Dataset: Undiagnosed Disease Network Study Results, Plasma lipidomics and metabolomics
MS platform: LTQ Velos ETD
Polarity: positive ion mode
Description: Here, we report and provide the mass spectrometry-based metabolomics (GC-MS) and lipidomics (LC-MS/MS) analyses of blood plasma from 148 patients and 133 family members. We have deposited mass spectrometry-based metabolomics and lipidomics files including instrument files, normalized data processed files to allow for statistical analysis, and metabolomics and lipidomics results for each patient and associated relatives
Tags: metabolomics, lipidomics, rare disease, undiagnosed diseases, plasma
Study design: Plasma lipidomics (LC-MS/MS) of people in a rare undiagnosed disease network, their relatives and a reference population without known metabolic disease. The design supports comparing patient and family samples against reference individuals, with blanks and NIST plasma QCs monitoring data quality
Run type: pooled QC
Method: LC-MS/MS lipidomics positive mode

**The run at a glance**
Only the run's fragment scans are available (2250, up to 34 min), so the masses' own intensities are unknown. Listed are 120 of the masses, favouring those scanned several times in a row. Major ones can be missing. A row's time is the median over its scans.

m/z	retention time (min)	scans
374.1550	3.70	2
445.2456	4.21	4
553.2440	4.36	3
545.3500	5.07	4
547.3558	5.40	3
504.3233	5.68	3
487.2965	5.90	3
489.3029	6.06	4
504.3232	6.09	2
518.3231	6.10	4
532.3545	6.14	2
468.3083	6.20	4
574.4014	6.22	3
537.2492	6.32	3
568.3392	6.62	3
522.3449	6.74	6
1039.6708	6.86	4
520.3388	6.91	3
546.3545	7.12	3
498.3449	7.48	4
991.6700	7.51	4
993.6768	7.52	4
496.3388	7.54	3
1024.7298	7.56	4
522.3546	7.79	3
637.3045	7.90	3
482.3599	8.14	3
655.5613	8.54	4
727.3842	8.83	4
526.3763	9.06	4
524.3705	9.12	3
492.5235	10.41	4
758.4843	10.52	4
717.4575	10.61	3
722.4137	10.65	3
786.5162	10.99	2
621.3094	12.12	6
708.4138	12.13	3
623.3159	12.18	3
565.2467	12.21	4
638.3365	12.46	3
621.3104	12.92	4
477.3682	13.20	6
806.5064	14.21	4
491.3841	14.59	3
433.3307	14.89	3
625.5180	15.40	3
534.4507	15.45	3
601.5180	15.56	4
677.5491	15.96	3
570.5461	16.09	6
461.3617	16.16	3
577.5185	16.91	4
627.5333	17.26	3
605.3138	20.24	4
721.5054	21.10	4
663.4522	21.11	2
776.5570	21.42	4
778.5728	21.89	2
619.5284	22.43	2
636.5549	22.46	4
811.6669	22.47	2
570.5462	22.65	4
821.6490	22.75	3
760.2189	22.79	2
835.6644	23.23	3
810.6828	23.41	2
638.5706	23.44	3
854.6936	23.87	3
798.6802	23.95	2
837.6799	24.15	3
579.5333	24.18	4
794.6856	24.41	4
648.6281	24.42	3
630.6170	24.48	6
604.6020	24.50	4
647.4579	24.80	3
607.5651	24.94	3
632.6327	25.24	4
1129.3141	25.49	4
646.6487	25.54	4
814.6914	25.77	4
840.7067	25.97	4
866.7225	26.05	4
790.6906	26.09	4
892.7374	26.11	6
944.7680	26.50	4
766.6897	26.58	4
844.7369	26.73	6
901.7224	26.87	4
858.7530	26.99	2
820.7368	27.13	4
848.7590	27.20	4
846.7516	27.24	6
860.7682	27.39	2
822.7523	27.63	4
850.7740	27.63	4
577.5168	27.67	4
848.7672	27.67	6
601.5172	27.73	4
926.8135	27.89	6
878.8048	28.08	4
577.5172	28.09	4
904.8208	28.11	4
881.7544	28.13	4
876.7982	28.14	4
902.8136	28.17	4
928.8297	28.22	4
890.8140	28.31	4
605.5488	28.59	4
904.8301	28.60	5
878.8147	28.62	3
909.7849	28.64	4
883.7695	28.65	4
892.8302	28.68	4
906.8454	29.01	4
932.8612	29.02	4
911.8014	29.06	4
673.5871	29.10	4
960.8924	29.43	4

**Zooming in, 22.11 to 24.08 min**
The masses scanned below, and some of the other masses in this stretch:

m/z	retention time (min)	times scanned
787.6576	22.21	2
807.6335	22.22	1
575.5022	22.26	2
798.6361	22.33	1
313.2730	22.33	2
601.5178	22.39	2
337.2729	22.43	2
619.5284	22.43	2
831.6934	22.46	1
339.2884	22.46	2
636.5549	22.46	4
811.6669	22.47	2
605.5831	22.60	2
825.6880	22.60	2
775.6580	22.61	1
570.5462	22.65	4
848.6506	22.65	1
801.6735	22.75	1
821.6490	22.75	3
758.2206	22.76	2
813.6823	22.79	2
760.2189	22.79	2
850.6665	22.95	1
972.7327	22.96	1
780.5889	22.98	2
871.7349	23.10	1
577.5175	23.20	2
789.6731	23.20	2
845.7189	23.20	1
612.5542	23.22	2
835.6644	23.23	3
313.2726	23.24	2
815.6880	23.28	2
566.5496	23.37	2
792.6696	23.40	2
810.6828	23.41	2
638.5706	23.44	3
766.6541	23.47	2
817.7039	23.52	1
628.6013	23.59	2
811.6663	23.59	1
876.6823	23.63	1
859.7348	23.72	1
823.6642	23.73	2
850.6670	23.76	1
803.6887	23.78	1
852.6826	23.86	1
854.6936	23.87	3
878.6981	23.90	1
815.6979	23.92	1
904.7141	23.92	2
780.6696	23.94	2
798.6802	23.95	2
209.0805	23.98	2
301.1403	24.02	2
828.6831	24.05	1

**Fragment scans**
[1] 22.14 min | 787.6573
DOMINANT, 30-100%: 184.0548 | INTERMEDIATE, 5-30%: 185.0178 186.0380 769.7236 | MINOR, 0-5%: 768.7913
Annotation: Best ion formula, uncertain: C45H90N2O6P+. The selected precursor is its M+2 isotope peak.

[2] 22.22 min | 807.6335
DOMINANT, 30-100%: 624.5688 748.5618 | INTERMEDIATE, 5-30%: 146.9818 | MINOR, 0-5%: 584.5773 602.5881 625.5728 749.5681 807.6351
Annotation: Losses from the precursor: C3H9N to 748.5618. Peaks explained: 748.5618 C42H80NNaO6P+, 146.9818 C2H5NaO4P+. Tentatively the lipid SM 40:2;O2 (C45H89N2O6P, [M+Na]+). (p = 0.51)

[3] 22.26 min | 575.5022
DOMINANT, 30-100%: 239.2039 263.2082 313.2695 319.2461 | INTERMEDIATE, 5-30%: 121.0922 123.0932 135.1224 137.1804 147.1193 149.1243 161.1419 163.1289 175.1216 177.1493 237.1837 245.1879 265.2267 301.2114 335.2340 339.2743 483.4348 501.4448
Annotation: Ion formula C37H67O4+; adduct and structure open. A better scan would help confirm this. Much of the strong signal is not assigned to this ion.

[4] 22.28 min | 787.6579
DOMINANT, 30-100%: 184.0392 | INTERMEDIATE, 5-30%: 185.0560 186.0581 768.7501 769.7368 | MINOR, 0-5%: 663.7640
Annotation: Tentatively the lipid SM 40:2;O2 (C45H89N2O6P, [M+H]+). The selected precursor is its M+2 isotope peak. (p = 0.57)

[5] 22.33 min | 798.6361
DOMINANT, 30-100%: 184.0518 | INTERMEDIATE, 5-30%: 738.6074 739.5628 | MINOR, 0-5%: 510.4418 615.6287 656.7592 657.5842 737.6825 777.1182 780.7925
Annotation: Likely the lipid PC O-38:3 (C46H88NO7P, [M+H]+). A better scan would help confirm this. (p = 0.75)

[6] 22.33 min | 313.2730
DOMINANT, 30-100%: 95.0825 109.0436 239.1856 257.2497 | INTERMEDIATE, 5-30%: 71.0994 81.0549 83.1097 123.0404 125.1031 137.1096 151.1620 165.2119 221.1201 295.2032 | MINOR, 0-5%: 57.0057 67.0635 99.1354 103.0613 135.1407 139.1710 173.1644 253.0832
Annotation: Ion formula C19H37O3+; adduct and structure open. A better scan would help confirm this. Much of the strong signal is not assigned to this ion.

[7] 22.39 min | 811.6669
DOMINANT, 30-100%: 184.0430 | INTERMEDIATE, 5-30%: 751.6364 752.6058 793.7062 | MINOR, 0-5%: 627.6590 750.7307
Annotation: Likely the lipid SM 42:3;O2 (C47H91N2O6P, [M+H]+). A better scan would help confirm this. (p = 0.82)

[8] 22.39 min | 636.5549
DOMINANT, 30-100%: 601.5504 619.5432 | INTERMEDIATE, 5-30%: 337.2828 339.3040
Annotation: Best ion formula, uncertain: C39H74NO5+. A better scan would help confirm this. Much of the strong signal is not assigned to this ion.

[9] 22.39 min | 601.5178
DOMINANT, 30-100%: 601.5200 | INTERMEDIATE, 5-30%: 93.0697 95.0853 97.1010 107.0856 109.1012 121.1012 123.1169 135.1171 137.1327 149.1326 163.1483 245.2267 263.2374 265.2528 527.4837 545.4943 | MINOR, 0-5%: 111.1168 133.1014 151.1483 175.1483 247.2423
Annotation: Fragments: 109.1012 C8H13+, 95.0853 C7H11+. Best ion formula, uncertain: C39H69O4+. (p = 0.85)

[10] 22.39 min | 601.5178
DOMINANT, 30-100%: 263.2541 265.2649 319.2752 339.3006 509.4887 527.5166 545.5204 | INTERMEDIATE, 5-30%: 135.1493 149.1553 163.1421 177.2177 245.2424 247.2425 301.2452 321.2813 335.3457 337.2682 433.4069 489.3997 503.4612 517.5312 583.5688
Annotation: Losses from the precursor: C2H2O3 to 527.5166. Assigned product ions: 527.5166 C37H67O+, 503.4612 C37H59+, 247.2425 C18H31+. Best ion formula, uncertain: C39H69O4+. Much of the strong signal is not assigned to this ion.

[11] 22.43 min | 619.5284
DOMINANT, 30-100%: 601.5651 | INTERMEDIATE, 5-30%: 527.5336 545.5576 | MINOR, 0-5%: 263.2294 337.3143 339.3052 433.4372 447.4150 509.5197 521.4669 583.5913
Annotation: Best ion formula, uncertain: C39H71O5+. A better scan would help confirm this. Much of the strong signal is not assigned to this ion.

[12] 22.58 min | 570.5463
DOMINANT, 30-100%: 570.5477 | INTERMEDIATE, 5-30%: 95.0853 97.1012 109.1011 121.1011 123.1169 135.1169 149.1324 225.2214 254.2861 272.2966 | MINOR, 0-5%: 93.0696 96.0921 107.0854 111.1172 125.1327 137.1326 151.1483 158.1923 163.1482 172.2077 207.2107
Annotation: Best ion formula, uncertain: C35H72NO4+. A better scan would help confirm this. (p = 0.67)

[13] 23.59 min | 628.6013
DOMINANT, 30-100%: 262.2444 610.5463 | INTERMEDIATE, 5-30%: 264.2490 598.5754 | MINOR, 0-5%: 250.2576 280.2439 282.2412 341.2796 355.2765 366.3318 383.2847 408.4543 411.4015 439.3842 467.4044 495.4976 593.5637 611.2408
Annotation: Ion formula C42H78NO2+; adduct and structure open. A better scan would help confirm this. Much of the strong signal is not assigned to this ion.

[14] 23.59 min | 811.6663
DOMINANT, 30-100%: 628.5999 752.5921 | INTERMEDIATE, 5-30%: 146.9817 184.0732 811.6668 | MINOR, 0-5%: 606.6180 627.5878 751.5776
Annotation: Losses from the precursor: C3H9N to 752.5921. Assigned product ions: 752.5921 C42H84NNaO6P+, 146.9817 C2H5NaO4P+. Likely the lipid SM 40:0;O2 (C45H93N2O6P, [M+Na]+). (p = 0.77)

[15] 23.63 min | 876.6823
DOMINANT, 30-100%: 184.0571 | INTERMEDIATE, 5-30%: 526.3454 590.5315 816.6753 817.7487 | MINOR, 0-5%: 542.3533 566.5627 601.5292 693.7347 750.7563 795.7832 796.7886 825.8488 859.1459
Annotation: Best ion formula, uncertain: C52H95NO7P+. A better scan would help confirm this.

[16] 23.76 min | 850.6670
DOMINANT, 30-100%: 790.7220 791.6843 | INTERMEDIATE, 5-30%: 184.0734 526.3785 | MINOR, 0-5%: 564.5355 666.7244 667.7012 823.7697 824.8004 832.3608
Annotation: Ion formula C50H93NO7P+; adduct and structure open. A better scan would help confirm this. Much of the strong signal is not assigned to this ion.

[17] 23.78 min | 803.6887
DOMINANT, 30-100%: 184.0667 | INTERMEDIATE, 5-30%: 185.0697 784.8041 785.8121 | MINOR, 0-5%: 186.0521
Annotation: Best ion formula, uncertain: C46H94N2O6P+. The selected precursor is its M+2 isotope peak.

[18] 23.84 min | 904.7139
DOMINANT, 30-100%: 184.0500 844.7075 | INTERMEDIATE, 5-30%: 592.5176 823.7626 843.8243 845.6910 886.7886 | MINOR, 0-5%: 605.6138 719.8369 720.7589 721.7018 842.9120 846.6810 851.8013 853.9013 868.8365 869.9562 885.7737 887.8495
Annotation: Best ion formula, uncertain: C54H99NO7P+. A better scan would help confirm this. (p = 0.73)

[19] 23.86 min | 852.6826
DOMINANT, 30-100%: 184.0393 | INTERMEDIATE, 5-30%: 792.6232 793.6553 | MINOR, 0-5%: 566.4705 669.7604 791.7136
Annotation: Likely the lipid PC O-42:4 (C50H94NO7P, [M+H]+). A better scan would help confirm this. (p = 0.75)

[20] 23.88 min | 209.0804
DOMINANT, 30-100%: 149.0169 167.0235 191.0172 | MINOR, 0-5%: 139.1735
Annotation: Best ion formula, uncertain: C11H13O4+. Much of the strong signal is not assigned to this ion.

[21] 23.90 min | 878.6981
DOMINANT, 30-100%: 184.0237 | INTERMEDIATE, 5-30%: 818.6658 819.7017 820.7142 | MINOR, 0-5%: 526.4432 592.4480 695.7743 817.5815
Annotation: Best ion formula, uncertain: C52H97NO7P+. A better scan would help confirm this.

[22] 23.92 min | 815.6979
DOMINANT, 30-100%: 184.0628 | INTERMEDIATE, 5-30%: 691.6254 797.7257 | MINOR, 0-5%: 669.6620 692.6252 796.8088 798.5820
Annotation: Best ion formula, uncertain: C47H96N2O6P+.

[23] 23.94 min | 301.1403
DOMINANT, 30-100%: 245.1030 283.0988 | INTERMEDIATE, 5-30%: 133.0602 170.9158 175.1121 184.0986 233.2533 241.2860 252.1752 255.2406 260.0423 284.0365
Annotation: Ion formula C16H22NaO4+; adduct and structure open. This ion alone may not settle the call.

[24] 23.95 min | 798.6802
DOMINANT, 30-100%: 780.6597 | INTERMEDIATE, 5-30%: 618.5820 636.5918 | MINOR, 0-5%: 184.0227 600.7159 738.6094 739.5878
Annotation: Fragment formulas: 636.5918 C40H78NO4+, 618.5820 C40H76NO3+. Best ion formula, uncertain: C47H92NO8+.

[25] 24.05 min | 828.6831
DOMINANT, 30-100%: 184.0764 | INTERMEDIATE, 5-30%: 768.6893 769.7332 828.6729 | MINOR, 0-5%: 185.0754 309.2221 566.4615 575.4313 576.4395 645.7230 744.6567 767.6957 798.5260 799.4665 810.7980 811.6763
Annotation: Likely formula C48H94NO7P ([M+H]+, ion C48H95NO7P+). A better scan would help confirm this. (p = 0.75)

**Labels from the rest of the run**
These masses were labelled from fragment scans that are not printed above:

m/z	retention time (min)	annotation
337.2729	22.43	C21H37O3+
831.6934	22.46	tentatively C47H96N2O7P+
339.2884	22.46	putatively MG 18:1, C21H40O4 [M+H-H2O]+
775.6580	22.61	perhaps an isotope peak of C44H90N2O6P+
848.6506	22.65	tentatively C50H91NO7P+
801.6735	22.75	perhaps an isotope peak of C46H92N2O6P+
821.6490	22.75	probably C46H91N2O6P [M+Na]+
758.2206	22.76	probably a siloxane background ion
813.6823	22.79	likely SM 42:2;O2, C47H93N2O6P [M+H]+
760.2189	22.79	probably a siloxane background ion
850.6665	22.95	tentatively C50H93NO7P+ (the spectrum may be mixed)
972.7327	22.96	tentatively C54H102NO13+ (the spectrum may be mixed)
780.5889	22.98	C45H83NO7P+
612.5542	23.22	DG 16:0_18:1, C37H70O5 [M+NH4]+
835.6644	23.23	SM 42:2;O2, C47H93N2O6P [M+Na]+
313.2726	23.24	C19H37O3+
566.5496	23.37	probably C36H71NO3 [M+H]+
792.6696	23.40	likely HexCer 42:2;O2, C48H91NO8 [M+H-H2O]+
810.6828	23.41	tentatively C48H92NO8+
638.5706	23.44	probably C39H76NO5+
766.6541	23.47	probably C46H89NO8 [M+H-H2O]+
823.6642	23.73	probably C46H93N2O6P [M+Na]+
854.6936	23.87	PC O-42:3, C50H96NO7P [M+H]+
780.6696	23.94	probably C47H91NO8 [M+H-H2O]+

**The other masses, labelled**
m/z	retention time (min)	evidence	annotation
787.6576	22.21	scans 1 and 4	perhaps an isotope peak of C45H90N2O6P+
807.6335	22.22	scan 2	tentatively SM 40:2;O2, C45H89N2O6P [M+Na]+
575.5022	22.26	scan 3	probably C37H67O4+ (the spectrum may be mixed)
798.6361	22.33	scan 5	likely PC O-38:3, C46H88NO7P [M+H]+
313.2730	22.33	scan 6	probably C19H37O3+ (the spectrum may be mixed)
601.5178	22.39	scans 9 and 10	tentatively C39H69O4+
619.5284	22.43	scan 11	tentatively C39H71O5+ (the spectrum may be mixed)
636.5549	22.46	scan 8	tentatively C39H74NO5+ (the spectrum may be mixed)
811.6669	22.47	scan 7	likely SM 42:3;O2, C47H91N2O6P [M+H]+
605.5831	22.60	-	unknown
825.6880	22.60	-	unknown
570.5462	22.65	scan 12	tentatively C35H72NO4+
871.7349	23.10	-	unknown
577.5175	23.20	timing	probably [M+H-H2O]+ of the molecule that gives 612.5542 (DG 16:0_18:1)
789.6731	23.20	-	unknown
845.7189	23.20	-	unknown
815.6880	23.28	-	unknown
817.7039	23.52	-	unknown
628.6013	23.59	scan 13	probably C42H78NO2+ (the spectrum may be mixed)
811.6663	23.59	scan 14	likely SM 40:0;O2, C45H93N2O6P [M+Na]+
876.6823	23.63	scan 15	tentatively C52H95NO7P+
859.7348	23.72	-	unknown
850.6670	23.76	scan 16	probably C50H93NO7P+ (the spectrum may be mixed)
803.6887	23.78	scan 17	perhaps an isotope peak of C46H94N2O6P+
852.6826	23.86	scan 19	likely PC O-42:4, C50H94NO7P [M+H]+
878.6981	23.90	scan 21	tentatively C52H97NO7P+
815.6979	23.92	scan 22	tentatively C47H96N2O6P+
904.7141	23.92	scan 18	tentatively C54H99NO7P+
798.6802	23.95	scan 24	tentatively C47H92NO8+
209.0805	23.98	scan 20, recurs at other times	tentatively C11H13O4+ (the spectrum may be mixed) (perhaps background, or a peak's tail)
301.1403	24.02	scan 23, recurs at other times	probably C16H22NaO4+ (perhaps background, or a peak's tail)
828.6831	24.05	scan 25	probably C48H94NO7P [M+H]+

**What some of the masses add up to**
- At 23.22 min, 2 masses probably come from one molecule, DG 16:0_18:1 (C37H70O5): 612.5542 [M+NH4]+ and 577.5175 [M+H-H2O]+.